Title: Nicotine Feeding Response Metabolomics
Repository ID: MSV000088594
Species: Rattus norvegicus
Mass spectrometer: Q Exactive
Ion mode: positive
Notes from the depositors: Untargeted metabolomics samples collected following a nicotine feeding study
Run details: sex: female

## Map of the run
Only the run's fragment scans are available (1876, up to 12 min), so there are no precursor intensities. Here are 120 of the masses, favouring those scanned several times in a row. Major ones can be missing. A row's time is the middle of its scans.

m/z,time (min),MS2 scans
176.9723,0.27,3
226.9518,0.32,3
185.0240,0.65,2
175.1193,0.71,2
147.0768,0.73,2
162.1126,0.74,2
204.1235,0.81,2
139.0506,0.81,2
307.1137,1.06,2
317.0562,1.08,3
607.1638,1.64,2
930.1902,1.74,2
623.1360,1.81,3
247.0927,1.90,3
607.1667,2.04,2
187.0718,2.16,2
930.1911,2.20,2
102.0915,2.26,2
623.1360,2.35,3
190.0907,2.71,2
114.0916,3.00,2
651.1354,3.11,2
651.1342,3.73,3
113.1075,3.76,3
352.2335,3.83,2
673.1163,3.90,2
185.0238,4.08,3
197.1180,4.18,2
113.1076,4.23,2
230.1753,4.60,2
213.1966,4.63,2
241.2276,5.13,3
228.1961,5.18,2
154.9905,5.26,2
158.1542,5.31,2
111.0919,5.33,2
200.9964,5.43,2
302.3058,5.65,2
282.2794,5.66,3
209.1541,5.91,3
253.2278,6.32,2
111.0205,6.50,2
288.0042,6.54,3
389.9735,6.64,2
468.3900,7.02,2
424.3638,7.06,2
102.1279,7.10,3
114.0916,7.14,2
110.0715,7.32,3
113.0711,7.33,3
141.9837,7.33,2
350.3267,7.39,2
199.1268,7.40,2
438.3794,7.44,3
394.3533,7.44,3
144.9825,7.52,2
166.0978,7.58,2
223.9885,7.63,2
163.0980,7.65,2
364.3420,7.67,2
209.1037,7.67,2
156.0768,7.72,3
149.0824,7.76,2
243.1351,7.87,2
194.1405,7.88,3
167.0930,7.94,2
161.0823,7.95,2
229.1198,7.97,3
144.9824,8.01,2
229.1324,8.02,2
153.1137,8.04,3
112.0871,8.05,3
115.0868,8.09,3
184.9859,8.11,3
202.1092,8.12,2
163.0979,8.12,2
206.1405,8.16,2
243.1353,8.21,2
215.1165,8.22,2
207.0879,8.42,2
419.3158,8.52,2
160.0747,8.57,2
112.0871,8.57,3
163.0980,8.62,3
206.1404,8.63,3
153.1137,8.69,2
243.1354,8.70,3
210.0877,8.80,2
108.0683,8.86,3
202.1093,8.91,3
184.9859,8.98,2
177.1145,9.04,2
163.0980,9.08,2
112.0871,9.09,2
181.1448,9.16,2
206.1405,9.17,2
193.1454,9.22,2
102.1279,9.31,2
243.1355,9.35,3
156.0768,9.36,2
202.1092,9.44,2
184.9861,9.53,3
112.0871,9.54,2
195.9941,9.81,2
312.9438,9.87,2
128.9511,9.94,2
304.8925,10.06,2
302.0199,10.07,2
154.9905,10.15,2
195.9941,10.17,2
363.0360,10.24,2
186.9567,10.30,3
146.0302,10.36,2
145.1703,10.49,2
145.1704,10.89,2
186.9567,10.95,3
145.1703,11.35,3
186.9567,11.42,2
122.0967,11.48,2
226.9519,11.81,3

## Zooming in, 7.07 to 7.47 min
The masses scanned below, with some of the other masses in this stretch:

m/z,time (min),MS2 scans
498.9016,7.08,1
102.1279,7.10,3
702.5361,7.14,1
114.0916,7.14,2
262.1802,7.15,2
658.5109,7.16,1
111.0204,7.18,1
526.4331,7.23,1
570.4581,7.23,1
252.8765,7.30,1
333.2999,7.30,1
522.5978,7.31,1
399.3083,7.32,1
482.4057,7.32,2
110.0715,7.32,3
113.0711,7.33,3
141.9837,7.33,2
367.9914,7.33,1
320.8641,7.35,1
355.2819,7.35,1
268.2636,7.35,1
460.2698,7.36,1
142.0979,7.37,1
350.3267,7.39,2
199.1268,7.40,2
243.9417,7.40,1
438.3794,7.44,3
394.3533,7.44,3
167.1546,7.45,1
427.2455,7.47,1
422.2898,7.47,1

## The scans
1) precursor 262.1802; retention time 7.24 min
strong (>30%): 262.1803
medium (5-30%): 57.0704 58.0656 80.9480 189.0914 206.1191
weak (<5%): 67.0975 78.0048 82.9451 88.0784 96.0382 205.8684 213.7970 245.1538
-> Precursor loses NH3 to 245.1538. Fragment formulas: 189.0914 C12H13O2+, 58.0656 C3H8N+. Likely formula C16H23NO2 ([M+H]+, ion C16H24NO2+).

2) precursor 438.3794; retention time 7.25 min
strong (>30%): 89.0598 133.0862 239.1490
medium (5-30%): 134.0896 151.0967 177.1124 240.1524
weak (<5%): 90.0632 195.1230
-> Assigned ions: 239.1490 C10H23O6+, 151.0967 C6H15O4+. Likely formula C23H48O6 ([M+NH4]+, ion C23H52NO6+). Class: Organooxygen compounds.
Possible structures for C23H48O6 [M+NH4]+ (probability):
2-[2-[2-[2-(2-tridecoxyethoxy)ethoxy]ethoxy]ethoxy]ethanol, CCCCCCCCCCCCCOCCOCCOCCOCCOCCO, p=0.20
CCCCCCCCCCCC(C)OCCOCCOCCOCCOCCO (in silico), p=0.11
not listed, p=0.69

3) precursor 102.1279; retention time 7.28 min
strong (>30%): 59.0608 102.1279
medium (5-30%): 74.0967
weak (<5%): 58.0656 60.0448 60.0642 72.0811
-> Precursor loses C2H4 to 74.0967. Fragment formulas: 74.0967 C4H12N+, 58.0656 C3H8N+. Composition C6H16N+; not identified further.

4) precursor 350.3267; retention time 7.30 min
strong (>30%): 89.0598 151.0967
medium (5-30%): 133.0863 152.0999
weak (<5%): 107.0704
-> [M+NH4]+ of C19H40O4; a weak lead is 2-[2-(2-tridecoxyethoxy)ethoxy]ethanol, CCCCCCCCCCCCCOCCOCCOCCO or something close to it. Class: Organooxygen compounds.

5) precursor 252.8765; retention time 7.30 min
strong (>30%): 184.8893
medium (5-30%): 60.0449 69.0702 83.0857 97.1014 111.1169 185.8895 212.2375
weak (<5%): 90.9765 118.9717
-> No formula scored well. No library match.

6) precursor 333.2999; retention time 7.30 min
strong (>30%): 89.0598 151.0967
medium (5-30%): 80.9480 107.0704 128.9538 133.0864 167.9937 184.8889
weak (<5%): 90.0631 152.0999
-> [M+H]+ of C19H40O4; probably 2-[2-(2-tridecoxyethoxy)ethoxy]ethanol, CCCCCCCCCCCCCOCCOCCOCCO or a near isomer. Class: Organooxygen compounds.

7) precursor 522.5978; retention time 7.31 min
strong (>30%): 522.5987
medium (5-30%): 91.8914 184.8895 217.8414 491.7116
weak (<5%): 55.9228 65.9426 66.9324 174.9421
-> Ion formula probably C36H76N+.

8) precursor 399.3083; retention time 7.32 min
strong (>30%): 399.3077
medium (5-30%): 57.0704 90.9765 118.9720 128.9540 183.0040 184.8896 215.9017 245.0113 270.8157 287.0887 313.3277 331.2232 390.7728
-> Composition C21H44NaO5+; not identified further. Another ion of the same compound would help confirm this.

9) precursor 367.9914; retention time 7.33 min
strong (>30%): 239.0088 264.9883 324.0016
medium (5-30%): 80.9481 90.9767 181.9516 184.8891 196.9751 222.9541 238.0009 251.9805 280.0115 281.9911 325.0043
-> Likely metal adduct ion.

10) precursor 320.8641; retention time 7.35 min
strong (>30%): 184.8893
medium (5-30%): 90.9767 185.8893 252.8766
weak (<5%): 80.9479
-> Likely inorganic or metal-containing ion.

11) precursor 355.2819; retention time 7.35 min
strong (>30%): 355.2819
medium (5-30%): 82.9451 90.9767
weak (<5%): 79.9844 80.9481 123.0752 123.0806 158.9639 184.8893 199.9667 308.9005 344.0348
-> Comes out with scan 6, and together they fit one molecule, C19H40O4, as [M+H]+ there and [M+Na]+ here. That would make the ion C19H40NaO4+.

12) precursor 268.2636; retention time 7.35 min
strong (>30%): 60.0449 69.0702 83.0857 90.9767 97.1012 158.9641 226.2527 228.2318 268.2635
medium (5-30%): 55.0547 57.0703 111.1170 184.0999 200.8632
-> Precursor loses C2H2O to 226.2527. Ion formula probably C17H34NO+.
Possible structures for C17H33NO [M+H]+ (probability):
N-[(E)-pentadec-2-enyl]acetamide, CCCCCCCCCCCCC=CCNC(C)=O, p=0.33
not listed, p=0.67

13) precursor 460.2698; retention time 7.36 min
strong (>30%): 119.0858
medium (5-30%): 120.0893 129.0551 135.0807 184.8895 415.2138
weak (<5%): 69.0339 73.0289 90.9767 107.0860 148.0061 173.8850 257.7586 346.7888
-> Candidate ion formulas, none certain: C26H38NO6+, score 0.50. Assuming C26H38NO6+: assigned product ions: 415.2138 C24H31O6+, 135.0807 C9H11O+, 129.0551 C6H9O3+, 119.0858 C9H11+. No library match.

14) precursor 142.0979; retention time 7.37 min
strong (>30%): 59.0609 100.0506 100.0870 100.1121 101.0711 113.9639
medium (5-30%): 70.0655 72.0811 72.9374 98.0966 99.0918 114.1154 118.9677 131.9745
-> Precursor loses C2H2O to 100.0870, C3H6 to 100.0506, HNCO to 99.0918. Assigned ions: 100.0870 C4H10N3+, 100.0506 C3H6N3O+, 59.0609 C2H7N2+. Composition C6H12N3O+; not identified further.

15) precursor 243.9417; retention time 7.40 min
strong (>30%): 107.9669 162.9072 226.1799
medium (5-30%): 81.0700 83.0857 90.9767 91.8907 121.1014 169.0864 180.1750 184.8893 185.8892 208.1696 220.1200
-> No formula scored well. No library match.

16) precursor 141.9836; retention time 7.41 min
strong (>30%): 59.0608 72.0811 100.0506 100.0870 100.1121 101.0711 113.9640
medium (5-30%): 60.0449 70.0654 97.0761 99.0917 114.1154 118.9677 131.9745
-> No formula scored well. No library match.

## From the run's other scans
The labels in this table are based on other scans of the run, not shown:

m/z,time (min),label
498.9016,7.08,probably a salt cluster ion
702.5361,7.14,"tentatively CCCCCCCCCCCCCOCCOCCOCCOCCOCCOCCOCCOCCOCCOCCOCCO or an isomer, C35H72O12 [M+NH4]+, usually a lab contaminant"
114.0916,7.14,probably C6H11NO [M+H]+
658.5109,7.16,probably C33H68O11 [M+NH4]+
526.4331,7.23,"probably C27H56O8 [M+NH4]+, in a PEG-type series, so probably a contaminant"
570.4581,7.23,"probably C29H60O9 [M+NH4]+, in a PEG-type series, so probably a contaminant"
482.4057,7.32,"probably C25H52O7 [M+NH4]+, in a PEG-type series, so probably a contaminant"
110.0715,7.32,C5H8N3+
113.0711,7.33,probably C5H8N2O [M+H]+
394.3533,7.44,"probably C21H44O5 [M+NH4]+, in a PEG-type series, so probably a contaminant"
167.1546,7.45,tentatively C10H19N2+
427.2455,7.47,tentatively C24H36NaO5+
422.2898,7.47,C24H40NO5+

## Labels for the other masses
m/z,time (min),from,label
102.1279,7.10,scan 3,probably C6H16N+
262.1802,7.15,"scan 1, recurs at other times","probably C16H23NO2 [M+H]+ (perhaps background, or a peak's tail)"
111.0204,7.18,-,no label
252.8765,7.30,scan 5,no label
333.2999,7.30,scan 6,"likely 2-[2-(2-tridecoxyethoxy)ethoxy]ethanol or an isomer, C19H40O4 [M+H]+, usually a lab contaminant"
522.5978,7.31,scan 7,tentatively C36H76N+
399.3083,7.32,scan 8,probably C21H44NaO5+
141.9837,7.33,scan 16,no label
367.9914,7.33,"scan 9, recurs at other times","probably a metal adduct ion (perhaps background, or a peak's tail)"
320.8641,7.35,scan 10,probably an inorganic or metal-containing ion
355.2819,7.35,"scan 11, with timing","probably [M+Na]+ of the molecule that gives 333.2999 (likely 2-[2-(2-tridecoxyethoxy)ethoxy]ethanol or an isomer), usually a lab contaminant"
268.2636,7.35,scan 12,tentatively C17H34NO+
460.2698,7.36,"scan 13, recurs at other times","no label (perhaps background, or a peak's tail)"
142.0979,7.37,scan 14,C6H12N3O+
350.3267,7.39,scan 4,"tentatively 2-[2-(2-tridecoxyethoxy)ethoxy]ethanol or an isomer, C19H40O4 [M+NH4]+, usually a lab contaminant"
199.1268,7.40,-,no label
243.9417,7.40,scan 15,no label
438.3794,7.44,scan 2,"probably C23H48O6 [M+NH4]+, in a PEG-type series, so probably a contaminant"

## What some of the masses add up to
- At 7.30 min, 2 masses probably come from one molecule, likely 2-[2-(2-tridecoxyethoxy)ethoxy]ethanol or an isomer (C19H40O4), usually a lab contaminant: 333.2999 [M+H]+ and 355.2819 [M+Na]+.